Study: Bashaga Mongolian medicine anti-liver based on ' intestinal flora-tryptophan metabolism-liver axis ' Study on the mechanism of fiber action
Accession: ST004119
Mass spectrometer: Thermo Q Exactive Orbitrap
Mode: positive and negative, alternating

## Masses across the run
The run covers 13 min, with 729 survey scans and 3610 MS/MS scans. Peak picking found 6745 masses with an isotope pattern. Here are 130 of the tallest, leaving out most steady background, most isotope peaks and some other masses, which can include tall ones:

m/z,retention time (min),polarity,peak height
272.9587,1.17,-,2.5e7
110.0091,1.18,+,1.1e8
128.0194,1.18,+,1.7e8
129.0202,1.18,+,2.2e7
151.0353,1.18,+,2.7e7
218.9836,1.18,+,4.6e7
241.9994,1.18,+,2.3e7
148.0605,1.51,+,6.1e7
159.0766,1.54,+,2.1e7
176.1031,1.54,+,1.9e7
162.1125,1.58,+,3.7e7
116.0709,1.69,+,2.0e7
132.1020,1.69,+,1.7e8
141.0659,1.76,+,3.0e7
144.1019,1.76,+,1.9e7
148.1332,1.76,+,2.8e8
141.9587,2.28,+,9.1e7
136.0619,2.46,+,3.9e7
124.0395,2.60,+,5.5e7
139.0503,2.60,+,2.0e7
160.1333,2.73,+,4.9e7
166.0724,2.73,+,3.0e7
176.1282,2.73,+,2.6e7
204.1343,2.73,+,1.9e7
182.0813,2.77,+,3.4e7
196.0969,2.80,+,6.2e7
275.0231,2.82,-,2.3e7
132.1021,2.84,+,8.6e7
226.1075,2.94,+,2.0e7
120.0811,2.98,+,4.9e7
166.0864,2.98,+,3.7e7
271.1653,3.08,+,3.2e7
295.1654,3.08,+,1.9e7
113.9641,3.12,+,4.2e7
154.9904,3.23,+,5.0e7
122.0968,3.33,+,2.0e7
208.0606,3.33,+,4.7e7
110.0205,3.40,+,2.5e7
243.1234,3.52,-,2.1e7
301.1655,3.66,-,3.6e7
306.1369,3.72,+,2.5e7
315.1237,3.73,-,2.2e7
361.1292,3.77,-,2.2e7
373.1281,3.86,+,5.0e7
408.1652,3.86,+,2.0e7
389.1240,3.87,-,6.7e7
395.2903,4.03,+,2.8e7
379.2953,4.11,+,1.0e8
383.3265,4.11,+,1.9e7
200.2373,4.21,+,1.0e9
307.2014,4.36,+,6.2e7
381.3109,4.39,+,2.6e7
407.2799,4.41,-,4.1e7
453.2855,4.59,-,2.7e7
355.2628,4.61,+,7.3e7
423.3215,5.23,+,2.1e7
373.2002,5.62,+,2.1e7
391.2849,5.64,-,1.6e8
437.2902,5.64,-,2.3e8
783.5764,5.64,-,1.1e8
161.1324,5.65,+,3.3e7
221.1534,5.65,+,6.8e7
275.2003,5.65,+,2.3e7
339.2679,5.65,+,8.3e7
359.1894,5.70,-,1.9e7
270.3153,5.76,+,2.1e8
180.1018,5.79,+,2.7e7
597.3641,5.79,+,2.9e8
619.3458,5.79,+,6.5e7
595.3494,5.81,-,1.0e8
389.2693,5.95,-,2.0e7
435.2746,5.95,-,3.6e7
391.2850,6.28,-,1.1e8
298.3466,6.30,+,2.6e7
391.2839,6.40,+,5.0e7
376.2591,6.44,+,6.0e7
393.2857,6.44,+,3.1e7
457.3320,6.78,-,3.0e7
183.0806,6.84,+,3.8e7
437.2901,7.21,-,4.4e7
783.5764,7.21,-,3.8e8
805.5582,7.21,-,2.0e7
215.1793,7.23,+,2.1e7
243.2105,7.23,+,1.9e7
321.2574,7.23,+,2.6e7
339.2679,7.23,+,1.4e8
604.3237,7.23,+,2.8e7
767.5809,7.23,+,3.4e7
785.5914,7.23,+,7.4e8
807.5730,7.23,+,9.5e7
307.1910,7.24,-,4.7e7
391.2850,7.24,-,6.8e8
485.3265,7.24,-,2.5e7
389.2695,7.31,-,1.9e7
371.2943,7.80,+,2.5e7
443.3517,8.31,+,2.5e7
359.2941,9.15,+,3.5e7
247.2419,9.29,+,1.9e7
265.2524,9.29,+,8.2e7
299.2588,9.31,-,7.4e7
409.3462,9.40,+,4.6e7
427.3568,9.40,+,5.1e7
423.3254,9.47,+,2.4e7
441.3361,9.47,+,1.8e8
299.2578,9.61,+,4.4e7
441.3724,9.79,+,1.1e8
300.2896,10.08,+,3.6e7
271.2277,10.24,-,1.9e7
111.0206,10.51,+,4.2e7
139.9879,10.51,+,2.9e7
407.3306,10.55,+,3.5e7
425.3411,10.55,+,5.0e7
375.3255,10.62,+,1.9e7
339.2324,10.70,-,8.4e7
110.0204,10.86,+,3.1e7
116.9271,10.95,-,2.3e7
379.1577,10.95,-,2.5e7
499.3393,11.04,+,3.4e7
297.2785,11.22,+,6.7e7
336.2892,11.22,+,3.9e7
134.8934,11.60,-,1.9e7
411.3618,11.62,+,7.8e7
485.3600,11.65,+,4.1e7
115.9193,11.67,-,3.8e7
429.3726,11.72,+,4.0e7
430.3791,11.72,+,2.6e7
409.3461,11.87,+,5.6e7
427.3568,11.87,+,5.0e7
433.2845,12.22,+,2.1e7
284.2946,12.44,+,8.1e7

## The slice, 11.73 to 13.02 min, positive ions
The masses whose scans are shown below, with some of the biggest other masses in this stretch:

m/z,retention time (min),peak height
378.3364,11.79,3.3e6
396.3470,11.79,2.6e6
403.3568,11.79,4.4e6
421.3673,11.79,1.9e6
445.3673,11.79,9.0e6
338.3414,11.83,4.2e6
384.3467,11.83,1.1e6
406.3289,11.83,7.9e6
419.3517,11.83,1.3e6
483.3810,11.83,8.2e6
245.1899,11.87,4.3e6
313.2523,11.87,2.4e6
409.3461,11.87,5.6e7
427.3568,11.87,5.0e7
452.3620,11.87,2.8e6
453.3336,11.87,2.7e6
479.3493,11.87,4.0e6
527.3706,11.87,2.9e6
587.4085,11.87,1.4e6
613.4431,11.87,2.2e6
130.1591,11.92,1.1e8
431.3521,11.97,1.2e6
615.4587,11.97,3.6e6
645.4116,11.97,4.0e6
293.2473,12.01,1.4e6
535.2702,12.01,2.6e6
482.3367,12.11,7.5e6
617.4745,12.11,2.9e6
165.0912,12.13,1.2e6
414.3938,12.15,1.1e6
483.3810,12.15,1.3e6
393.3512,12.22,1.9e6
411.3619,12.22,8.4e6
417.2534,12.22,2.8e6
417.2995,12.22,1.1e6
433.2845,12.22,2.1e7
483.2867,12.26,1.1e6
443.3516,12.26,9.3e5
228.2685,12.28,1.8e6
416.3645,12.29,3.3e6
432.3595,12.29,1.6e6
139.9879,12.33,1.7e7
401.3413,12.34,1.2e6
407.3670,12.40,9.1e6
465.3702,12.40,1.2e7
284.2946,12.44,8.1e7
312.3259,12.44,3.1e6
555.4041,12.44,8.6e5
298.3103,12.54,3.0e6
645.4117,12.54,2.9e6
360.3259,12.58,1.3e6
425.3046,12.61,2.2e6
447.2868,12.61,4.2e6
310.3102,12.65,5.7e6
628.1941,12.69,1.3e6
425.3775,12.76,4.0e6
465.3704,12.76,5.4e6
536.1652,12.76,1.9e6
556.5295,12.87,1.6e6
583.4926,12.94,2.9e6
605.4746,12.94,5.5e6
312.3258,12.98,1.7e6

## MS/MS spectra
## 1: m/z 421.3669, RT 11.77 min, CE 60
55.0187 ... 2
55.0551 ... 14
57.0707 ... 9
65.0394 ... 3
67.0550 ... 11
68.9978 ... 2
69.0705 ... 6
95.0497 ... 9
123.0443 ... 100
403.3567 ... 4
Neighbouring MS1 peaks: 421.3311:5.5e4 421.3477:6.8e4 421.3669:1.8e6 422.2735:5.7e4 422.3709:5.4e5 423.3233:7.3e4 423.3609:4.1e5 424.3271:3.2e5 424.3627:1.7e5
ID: C27H49O3+; most likely C27H48O3 as [M+H]+. No structure assigned.
Peak formulas, by exact mass:
  123.0443 C7H7O2+
  95.0497 C6H7O+
  69.0705 C5H9+
  67.0550 C5H7+
  57.0707 C4H9+
  55.0551 C4H7+
Candidates for C27H48O3 [M+H]+, with the chance of each:
  5-(2-hydroxyhenicosyl)benzene-1,3-diol, CCCCCCCCCCCCCCCCCCCC(O)Cc1cc(O)cc(O)c1 (in silico), p=0.14
  (2,4-didecoxyphenyl)methanol, CCCCCCCCCCOc1ccc(CO)c(OCCCCCCCCCC)c1, p=0.04
  CCCCCCC(O)CCCCCCCCCCCCCCc1cc(O)cc(O)c1 (in silico), p=0.03
  something else, p=0.79

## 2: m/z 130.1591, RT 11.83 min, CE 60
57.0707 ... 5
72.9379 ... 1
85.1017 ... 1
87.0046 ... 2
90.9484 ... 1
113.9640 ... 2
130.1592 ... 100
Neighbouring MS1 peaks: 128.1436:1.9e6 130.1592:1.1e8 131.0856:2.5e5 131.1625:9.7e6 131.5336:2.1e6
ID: Best ion formula, uncertain: C8H20N+.
Peak formulas, by exact mass:
  130.1592 C8H20N+ precursor
  85.1017 C6H13+ (loss of C2H7N)
  57.0707 C4H9+ (loss of C4H11N)

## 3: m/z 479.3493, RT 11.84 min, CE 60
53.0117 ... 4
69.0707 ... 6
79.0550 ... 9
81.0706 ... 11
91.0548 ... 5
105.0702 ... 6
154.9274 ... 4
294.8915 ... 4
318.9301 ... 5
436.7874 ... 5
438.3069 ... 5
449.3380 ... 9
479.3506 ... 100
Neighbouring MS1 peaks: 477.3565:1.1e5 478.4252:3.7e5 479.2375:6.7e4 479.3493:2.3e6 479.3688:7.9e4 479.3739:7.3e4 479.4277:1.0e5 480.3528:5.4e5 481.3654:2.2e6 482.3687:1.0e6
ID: Composition C30H48NaO3+; not identified further. Another ion of the same compound would help confirm this.
Peak formulas, by exact mass:
  479.3506 C30H48NaO3+ precursor
  105.0702 C8H9+
  91.0548 C7H7+
  81.0706 C6H9+
  79.0550 C6H7+
  69.0707 C5H9+

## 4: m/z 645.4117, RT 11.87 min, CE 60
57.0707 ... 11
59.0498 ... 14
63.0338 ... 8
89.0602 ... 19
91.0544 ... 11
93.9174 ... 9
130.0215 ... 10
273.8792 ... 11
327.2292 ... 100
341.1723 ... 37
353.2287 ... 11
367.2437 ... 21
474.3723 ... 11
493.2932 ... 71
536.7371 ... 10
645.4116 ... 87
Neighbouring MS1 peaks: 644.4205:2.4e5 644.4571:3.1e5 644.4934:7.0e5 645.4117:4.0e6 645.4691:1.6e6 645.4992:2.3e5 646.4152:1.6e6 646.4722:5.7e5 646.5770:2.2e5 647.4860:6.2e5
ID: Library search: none. No formula scored well. By mass alone: 91.0544 C7H7+, 89.0602 C4H9O2+, 59.0498 C3H7O+. Often a marker: 89.0602 (polyethylene glycol unit); isomers are possible.

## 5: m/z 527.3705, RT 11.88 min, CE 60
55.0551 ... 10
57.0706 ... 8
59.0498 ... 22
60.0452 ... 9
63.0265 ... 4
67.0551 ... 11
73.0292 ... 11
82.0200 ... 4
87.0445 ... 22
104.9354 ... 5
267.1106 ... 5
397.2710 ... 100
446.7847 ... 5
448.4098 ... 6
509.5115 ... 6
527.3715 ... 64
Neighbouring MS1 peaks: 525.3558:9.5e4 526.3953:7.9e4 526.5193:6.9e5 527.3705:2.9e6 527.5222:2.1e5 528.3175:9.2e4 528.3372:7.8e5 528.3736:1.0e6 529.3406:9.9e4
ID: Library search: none. No formula scored well. By mass alone: 87.0445 C4H7O2+, 73.0292 C3H5O2+, 59.0498 C3H7O+.

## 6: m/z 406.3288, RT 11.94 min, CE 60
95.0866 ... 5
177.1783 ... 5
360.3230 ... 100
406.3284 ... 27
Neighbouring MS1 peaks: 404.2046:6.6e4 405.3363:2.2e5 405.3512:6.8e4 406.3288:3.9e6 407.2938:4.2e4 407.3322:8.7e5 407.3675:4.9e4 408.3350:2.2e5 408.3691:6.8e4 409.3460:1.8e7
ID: Composition C23H45NNaO3+; not identified further. A better scan would help confirm this.

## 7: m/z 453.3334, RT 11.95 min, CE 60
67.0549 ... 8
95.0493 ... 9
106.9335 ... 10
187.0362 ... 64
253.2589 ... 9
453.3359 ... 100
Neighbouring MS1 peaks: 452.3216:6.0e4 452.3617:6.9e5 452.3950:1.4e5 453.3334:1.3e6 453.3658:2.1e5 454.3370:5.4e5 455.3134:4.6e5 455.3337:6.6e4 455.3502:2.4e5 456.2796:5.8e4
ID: Composition C28H46NaO3+; not identified further. Another ion of the same compound would help confirm this.

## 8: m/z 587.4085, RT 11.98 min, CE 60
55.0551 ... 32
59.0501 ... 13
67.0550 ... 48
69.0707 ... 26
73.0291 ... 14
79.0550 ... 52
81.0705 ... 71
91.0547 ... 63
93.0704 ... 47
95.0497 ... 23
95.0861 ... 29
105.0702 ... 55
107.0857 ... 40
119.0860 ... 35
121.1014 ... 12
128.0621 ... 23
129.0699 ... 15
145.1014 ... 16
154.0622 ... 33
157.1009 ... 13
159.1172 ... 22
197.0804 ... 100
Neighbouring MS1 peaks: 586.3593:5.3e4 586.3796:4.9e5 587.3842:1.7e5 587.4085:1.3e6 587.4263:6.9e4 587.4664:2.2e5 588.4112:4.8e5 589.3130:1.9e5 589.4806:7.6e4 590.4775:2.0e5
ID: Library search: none. No formula scored well. By mass alone: 159.1172 C12H15+, 154.0622 C6H8N3O2+, 145.1014 C11H13+, 129.0699 C10H9+, 121.1014 C9H13+, 119.0860 C9H11+, 107.0857 C8H11+, 105.0702 C8H9+, 95.0861 C7H11+, 95.0497 C6H7O+, 93.0704 C7H9+, 91.0547 C7H7+, 81.0705 C6H9+, 79.0550 C6H7+, 73.0291 C3H5O2+. Often a marker: 91.0547 (benzyl or tropylium); isomers are possible.

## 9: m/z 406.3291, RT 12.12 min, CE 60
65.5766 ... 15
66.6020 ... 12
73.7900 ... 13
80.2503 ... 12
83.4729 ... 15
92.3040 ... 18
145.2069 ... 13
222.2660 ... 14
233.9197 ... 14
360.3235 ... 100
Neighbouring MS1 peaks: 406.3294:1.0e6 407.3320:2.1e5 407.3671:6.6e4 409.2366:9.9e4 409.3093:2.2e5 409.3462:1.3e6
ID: Best ion formula, uncertain: C23H45NNaO3+. Much of the strong signal is not assigned to this ion.

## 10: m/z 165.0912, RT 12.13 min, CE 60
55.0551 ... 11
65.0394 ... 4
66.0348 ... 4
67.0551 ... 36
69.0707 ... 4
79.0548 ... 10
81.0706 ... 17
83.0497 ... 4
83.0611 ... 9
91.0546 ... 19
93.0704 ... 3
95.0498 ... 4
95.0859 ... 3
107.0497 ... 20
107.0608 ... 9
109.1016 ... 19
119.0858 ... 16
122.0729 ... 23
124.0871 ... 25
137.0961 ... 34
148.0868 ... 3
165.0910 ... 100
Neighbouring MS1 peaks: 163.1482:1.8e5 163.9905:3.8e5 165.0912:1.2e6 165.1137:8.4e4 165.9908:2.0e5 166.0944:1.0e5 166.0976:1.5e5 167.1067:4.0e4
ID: Composition C10H13O2+; not identified further.
Peak formulas, by exact mass:
  165.0910 C10H13O2+ precursor
  137.0961 C9H13O+ (loss of CO)
  122.0729 C8H10O+•
  119.0858 C9H11+ (loss of CH2O2)
  109.1016 C8H13+ (loss of C2O2)
  107.0497 C7H7O+ (loss of C3H6O)
  95.0859 C7H11+ (loss of C3H2O2)
  95.0498 C6H7O+ (loss of C4H6O)
  93.0704 C7H9+ (loss of C3H4O2)
  91.0546 C7H7+ (loss of C3H6O2)
  83.0497 C5H7O+ (loss of C5H6O)
  81.0706 C6H9+ (loss of C4H4O2)
  79.0548 C6H7+ (loss of C4H6O2)
  69.0707 C5H9+ (loss of C5H4O2)
  67.0551 C5H7+ (loss of C5H6O2)
  65.0394 C5H5+ (loss of C5H8O2)
  55.0551 C4H7+ (loss of C6H6O2)
Candidates for C10H12O2 [M+H]+, with the chance of each:
  Duroquinone, CC1=C(C)C(=O)C(C)=C(C)C1=O, p=0.30
  something else, p=0.70

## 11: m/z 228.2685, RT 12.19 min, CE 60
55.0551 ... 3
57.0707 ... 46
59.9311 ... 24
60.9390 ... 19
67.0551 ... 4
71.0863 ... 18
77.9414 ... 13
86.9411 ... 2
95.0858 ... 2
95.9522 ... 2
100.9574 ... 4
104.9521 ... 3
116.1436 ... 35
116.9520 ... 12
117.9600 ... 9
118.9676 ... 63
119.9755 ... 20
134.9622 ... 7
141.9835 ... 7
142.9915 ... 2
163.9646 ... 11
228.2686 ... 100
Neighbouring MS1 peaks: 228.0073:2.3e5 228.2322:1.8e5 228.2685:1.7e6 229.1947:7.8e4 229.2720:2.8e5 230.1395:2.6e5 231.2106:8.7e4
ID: Best ion formula, uncertain: C15H34N+.

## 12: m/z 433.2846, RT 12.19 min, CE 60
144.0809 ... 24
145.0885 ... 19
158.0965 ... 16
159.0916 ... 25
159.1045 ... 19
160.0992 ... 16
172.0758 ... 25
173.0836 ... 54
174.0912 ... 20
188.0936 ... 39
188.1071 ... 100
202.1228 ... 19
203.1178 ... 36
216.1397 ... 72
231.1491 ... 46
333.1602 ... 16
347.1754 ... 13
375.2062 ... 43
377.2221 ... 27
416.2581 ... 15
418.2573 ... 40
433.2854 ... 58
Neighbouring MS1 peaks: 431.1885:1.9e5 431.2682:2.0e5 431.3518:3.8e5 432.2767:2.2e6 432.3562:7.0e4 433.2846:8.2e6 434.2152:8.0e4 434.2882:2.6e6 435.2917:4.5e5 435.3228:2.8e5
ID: [M+H]+ of C28H36N2O2, probably CCOc1ccc2c(c1)C(C)=CC(C)(C)N2c1cc(OCC)cc2c1NC(C)(C)C=C2C.
Peak formulas, by exact mass:
  433.2854 C28H37N2O2+ precursor
  333.1602 C21H21N2O2+ (loss of C7H16)
  216.1397 C14H18NO+
  203.1178 C12H15N2O+
  202.1228 C13H16NO+
  188.1071 C12H14NO+
  174.0912 C11H12NO+
  173.0836 C11H11NO+•
  172.0758 C11H10NO+
  160.0992 C10H12N2+•
  159.1045 C11H13N+•
  159.0916 C10H11N2+
  158.0965 C11H12N+
  145.0885 C10H11N+•
  144.0809 C10H10N+
Candidates for C28H36N2O2 [M+H]+, with the chance of each:
  CCOc1ccc2c(c1)C(C)=CC(C)(C)N2c1cc(OCC)cc2c1NC(C)(C)C=C2C, p=0.73
  something else, p=0.27

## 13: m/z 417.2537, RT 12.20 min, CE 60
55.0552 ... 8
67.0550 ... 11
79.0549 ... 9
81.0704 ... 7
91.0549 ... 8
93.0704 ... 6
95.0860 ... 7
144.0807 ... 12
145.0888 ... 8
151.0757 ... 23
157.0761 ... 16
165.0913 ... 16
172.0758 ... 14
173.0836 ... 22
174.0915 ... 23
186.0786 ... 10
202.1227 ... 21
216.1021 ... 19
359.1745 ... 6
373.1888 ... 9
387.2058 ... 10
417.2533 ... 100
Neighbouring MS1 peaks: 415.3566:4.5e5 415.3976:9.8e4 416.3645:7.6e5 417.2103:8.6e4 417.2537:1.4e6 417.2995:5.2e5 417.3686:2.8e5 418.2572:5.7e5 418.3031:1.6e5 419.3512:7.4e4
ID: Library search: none. No formula scored well. By mass alone: 95.0860 C7H11+, 93.0704 C7H9+, 91.0549 C7H7+, 81.0704 C6H9+, 79.0549 C6H7+. Often a marker: 91.0549 (benzyl or tropylium); isomers are possible.

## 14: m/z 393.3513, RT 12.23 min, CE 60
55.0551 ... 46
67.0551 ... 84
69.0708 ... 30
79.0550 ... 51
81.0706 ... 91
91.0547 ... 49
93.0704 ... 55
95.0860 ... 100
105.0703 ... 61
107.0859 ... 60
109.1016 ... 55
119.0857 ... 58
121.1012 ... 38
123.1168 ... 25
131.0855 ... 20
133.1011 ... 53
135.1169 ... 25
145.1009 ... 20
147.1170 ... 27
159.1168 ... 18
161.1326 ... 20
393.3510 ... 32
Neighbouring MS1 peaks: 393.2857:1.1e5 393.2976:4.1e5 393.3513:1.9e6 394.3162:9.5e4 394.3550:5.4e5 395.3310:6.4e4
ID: Best ion formula, uncertain: C29H45+.
Peak formulas, by exact mass:
  393.3510 C29H45+ precursor
  161.1326 C12H17+
  159.1168 C12H15+
  147.1170 C11H15+
  145.1009 C11H13+
  135.1169 C10H15+
  133.1011 C10H13+
  131.0855 C10H11+
  123.1168 C9H15+
  121.1012 C9H13+
  119.0857 C9H11+
  109.1016 C8H13+
  107.0859 C8H11+
  105.0703 C8H9+
  95.0860 C7H11+
  93.0704 C7H9+
  91.0547 C7H7+
  81.0706 C6H9+
  79.0550 C6H7+
  69.0708 C5H9+
  67.0551 C5H7+
  55.0551 C4H7+

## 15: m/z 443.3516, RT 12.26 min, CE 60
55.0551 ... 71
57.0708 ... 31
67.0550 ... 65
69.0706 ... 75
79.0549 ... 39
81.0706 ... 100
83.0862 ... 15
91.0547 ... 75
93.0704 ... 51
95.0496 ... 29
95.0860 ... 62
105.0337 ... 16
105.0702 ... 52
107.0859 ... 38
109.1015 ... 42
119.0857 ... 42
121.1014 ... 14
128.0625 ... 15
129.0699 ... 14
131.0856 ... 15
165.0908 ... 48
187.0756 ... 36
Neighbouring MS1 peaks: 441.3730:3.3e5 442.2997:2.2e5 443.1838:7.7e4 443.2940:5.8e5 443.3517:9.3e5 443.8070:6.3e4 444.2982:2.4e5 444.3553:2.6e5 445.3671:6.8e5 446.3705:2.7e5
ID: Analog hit: 4beta-hydroxy-cholesterol (LMST01010014) | CC(C)CCCC(C)C1CCC2C3CC=C4C(O)C(O)CCC4(C)C3CCC12C | [M+H-H2O]+ | delta +58.0055 | +C2H2O2. That gives C29H47O3+. The formula is firmer than the structure.
Peak formulas, by exact mass:
  187.0756 C12H11O2+
  165.0908 C10H13O2+
  131.0856 C10H11+
  129.0699 C10H9+
  128.0625 C10H8+•
  121.1014 C9H13+
  119.0857 C9H11+
  109.1015 C8H13+
  107.0859 C8H11+
  105.0702 C8H9+
  95.0860 C7H11+
  95.0496 C6H7O+
  93.0704 C7H9+
  91.0547 C7H7+
  83.0862 C6H11+
  81.0706 C6H9+
  79.0549 C6H7+
  69.0706 C5H9+
  67.0550 C5H7+
  57.0708 C4H9+
  55.0551 C4H7+

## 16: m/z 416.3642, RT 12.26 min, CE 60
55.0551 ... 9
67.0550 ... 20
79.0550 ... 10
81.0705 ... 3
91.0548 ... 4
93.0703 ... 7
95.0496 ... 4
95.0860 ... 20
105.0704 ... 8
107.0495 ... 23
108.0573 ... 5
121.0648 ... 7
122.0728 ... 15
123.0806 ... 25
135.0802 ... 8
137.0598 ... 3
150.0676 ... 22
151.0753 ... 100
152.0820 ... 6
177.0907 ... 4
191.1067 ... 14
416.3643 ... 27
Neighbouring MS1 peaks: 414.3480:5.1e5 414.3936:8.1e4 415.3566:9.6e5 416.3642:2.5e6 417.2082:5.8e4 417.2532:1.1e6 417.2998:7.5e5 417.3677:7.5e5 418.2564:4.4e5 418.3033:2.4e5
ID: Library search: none. No formula scored well. By mass alone: 152.0820 C7H10N3O+, 123.0806 C8H11O+, 121.0648 C8H9O+, 107.0495 C7H7O+, 105.0704 C8H9+, 95.0860 C7H11+, 93.0703 C7H9+, 79.0550 C6H7+.

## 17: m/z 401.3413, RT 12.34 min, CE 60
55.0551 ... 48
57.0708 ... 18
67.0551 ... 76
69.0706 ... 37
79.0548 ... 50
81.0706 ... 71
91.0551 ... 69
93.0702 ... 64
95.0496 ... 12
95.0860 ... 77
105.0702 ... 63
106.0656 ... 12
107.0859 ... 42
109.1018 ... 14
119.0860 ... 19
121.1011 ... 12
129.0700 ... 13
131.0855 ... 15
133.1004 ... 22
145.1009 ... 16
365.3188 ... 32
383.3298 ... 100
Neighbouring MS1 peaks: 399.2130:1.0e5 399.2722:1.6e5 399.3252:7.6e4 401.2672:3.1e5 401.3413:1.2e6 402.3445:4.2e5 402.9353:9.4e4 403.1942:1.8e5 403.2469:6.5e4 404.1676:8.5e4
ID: Composition C27H45O2+; not identified further. Class: Steroids and steroid derivatives.
Peak formulas, by exact mass:
  145.1009 C11H13+
  131.0855 C10H11+
  129.0700 C10H9+
  121.1011 C9H13+
  119.0860 C9H11+
  109.1018 C8H13+
  107.0859 C8H11+
  105.0702 C8H9+
  95.0860 C7H11+
  95.0496 C6H7O+
  93.0702 C7H9+
  91.0551 C7H7+
  81.0706 C6H9+
  79.0548 C6H7+
  69.0706 C5H9+
  67.0551 C5H7+
  57.0708 C4H9+
  55.0551 C4H7+
Candidates for C27H44O2 [M+H]+, with the chance of each:
  alfacalcidol, C=C1C(=CC=C2CCCC3(C)C2CCC3C(C)CCCC(C)C)CC(O)CC1O, p=0.20
  Calcidiol, C=C1CCC(O)CC1=CC=C1CCCC2(C)C1CCC2C(C)CCCC(C)(C)O, p=0.09
  C=C1C(=CC=C2CCCC3(C)C2CCC3C(C)CCCC(C)(C)O)CCCC1O, p=0.06
  C=C1CC(O)C(O)CC1=CC=C1CCCC2(C)C1CCC2C(C)CCCC(C)C, p=0.06
  something else, p=0.59

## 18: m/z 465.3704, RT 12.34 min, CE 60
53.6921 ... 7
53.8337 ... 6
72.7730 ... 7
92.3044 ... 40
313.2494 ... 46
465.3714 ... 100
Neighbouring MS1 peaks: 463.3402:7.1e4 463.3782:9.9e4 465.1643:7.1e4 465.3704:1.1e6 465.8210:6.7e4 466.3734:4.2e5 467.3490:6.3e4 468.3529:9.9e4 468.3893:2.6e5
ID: Best ion formula, uncertain: C30H50NaO2+. A better scan would help confirm this.

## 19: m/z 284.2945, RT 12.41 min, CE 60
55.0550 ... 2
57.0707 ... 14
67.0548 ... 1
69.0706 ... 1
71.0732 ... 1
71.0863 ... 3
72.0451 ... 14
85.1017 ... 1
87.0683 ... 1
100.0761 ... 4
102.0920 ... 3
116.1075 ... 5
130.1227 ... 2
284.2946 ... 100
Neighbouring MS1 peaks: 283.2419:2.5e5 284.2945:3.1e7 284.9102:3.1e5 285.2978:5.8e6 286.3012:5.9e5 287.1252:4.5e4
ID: [M+H]+ of C18H37NO; a weak lead is N,N-dimethylhexadecanamide, CCCCCCCCCCCCCCCC(=O)N(C)C or something close to it.
Peak formulas, by exact mass:
  284.2946 C18H38NO+ precursor
  130.1227 C7H16NO+ (loss of C11H22)
  116.1075 C6H14NO+ (loss of C12H24)
  102.0920 C5H12NO+ (loss of C13H26)
  100.0761 C5H10NO+ (loss of C13H28)
  85.1017 C6H13+ (loss of C12H25NO)
  72.0451 C3H6NO+
  71.0863 C5H11+
  69.0706 C5H9+
  67.0548 C5H7+
  57.0707 C4H9+
  55.0550 C4H7+

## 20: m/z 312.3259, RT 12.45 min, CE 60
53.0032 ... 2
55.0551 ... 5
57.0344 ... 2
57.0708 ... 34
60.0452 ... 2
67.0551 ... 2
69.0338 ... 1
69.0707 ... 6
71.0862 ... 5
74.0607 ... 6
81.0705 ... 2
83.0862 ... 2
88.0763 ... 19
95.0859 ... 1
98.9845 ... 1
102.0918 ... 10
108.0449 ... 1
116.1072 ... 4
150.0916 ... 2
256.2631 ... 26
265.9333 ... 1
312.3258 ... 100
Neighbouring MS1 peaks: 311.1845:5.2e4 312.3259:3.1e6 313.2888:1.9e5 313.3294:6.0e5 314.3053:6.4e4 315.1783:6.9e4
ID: [M+H]+ of C20H41NO; a weak lead is N-(4-methylpentyl)tetradecanamide, CCCCCCCCCCCCCC(=O)NCCCC(C)C or something close to it.
Peak formulas, by exact mass:
  312.3258 C20H42NO+ precursor
  116.1072 C6H14NO+ (loss of C14H28)
  102.0918 C5H12NO+
  88.0763 C4H10NO+
  83.0862 C6H11+
  81.0705 C6H9+
  74.0607 C3H8NO+
  71.0862 C5H11+
  69.0707 C5H9+
  67.0551 C5H7+
  60.0452 C2H6NO+
  57.0708 C4H9+
  57.0344 C3H5O+
  55.0551 C4H7+

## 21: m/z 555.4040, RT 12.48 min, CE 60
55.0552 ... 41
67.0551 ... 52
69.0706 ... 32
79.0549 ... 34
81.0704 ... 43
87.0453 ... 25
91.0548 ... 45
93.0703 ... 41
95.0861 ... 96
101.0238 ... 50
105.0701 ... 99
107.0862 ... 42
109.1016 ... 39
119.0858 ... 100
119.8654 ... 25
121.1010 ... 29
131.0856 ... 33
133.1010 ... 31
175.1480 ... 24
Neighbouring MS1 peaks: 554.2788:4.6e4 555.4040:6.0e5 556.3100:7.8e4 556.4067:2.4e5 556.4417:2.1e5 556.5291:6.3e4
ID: Composition C35H55O5+; not identified further.
Peak formulas, by exact mass:
  175.1480 C13H19+
  133.1010 C10H13+
  131.0856 C10H11+
  121.1010 C9H13+
  119.0858 C9H11+
  109.1016 C8H13+
  107.0862 C8H11+
  105.0701 C8H9+
  101.0238 C4H5O3+
  95.0861 C7H11+
  93.0703 C7H9+
  91.0548 C7H7+
  87.0453 C4H7O2+
  81.0704 C6H9+
  79.0549 C6H7+
  69.0706 C5H9+
  67.0551 C5H7+
  55.0552 C4H7+

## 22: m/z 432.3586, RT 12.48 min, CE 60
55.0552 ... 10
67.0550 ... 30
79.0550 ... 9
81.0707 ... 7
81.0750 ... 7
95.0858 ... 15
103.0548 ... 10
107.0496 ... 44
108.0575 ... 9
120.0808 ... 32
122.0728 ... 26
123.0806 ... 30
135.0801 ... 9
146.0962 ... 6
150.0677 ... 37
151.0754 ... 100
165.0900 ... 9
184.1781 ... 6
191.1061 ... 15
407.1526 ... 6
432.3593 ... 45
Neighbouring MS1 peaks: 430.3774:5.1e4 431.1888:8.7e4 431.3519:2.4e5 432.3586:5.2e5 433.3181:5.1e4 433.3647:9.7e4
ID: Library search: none. No formula scored well. By mass alone: 123.0806 C8H11O+, 120.0808 C8H10N+, 107.0496 C7H7O+, 103.0548 C8H7+, 95.0858 C7H11+, 81.0707 C6H9+, 79.0550 C6H7+, 67.0550 C5H7+. Often a marker: 120.0808 (phenylalanine immonium); isomers are possible.

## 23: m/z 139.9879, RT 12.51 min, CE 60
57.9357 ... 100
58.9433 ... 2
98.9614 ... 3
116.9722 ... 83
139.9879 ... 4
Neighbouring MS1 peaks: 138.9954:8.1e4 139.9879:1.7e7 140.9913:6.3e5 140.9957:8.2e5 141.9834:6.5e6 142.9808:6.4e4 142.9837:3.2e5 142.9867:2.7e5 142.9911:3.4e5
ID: Likely inorganic or metal-containing ion.

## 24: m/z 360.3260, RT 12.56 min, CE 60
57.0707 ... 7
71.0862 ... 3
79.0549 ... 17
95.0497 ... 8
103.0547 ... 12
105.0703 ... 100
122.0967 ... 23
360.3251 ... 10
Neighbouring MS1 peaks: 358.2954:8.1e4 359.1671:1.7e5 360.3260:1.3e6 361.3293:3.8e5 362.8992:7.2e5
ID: C24H42NO+; most likely C24H41NO as [M+H]+. No structure assigned. Class: Fatty Acyls.
Peak formulas, by exact mass:
  360.3251 C24H42NO+ precursor
  122.0967 C8H12N+
  105.0703 C8H9+
  103.0547 C8H7+
  95.0497 C6H7O+
  79.0549 C6H7+
  57.0707 C4H9+

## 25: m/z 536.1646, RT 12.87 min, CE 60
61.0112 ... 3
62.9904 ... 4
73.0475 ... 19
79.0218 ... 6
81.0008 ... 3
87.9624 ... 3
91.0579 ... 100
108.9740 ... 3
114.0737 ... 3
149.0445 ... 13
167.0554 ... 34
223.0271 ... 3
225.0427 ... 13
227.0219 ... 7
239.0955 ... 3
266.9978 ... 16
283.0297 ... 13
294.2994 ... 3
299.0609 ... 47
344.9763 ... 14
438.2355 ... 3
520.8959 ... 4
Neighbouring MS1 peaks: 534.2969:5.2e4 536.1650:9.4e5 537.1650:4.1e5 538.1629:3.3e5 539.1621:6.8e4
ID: Likely siloxane background ion. A better scan would help confirm this.

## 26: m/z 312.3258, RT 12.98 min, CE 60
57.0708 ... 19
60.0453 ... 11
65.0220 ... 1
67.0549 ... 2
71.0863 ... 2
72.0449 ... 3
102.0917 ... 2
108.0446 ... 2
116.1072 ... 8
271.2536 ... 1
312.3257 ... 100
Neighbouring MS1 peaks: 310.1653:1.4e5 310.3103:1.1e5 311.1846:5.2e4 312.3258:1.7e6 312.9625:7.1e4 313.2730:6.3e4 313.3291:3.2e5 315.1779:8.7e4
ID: C20H42NO+; most likely C20H41NO as [M+H]+. No structure assigned.
Peak formulas, by exact mass:
  312.3257 C20H42NO+ precursor
  116.1072 C6H14NO+ (loss of C14H28)
  102.0917 C5H12NO+
  72.0449 C3H6NO+
  71.0863 C5H11+
  67.0549 C5H7+
  60.0453 C2H6NO+
  57.0708 C4H9+

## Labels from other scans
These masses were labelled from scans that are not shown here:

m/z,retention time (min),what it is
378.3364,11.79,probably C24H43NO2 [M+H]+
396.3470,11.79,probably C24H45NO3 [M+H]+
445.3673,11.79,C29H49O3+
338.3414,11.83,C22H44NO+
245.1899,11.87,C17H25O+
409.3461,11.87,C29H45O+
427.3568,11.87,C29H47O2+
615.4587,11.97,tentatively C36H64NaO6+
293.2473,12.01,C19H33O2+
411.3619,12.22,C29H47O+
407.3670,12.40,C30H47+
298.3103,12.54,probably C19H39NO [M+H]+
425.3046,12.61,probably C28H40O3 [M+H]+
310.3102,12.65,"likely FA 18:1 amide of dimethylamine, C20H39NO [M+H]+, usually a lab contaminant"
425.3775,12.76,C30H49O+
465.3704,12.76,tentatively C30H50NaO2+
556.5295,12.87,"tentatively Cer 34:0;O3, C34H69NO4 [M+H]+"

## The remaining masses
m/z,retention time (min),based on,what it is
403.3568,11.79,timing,probably [M+H-H2O]+ of the molecule that gives 421.3673 (C27H48O3)
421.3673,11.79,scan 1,probably C27H48O3 [M+H]+
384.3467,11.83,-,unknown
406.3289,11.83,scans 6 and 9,probably C23H45NNaO3+
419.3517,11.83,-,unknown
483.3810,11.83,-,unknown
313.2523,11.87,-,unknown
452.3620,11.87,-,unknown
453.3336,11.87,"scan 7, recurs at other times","probably C28H46NaO3+ (perhaps background, or a peak's tail)"
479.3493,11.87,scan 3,probably C30H48NaO3+
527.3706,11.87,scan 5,unknown
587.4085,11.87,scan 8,unknown
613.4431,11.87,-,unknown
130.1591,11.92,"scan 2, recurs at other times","tentatively C8H20N+ (perhaps background, or a peak's tail)"
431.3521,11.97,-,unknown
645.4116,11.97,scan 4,unknown
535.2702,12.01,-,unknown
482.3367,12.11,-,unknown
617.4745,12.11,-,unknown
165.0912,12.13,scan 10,C10H13O2+
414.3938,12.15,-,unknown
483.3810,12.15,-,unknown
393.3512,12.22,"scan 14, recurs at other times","tentatively C29H45+ (perhaps background, or a peak's tail)"
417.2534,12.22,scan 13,unknown
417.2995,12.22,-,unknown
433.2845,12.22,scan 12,"likely CCOc1ccc2c(c1)C(C)=CC(C)(C)N2c1cc(OCC)cc2c1NC(C)(C)C=C2C, C28H36N2O2 [M+H]+, usually a lab contaminant"
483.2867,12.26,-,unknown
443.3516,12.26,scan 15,C29H47O3+
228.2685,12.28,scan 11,tentatively C15H34N+
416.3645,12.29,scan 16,unknown
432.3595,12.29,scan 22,unknown
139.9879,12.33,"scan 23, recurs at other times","probably an inorganic or metal-containing ion (perhaps background, or a peak's tail)"
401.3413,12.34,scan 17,C27H45O2+
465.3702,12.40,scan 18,tentatively C30H50NaO2+
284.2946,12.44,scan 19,"tentatively N,N-dimethylhexadecanamide or an isomer, C18H37NO [M+H]+, usually a lab contaminant"
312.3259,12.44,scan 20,"tentatively N-(4-methylpentyl)tetradecanamide or an isomer, C20H41NO [M+H]+"
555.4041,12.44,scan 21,C35H55O5+
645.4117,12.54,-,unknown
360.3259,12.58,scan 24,probably C24H41NO [M+H]+
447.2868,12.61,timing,probably [M+Na]+ of the molecule that gives 425.3046 (C28H40O3)
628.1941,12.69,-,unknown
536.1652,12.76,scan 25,probably a siloxane background ion
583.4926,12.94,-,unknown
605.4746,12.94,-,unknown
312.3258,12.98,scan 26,probably C20H41NO [M+H]+

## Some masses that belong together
- At 11.79 min, 2 masses probably come from one molecule, C27H48O3: 421.3673 [M+H]+ and 403.3568 [M+H-H2O]+.
- At 12.61 min, 2 masses probably come from one molecule, C28H40O3: 425.3046 [M+H]+ and 447.2868 [M+Na]+.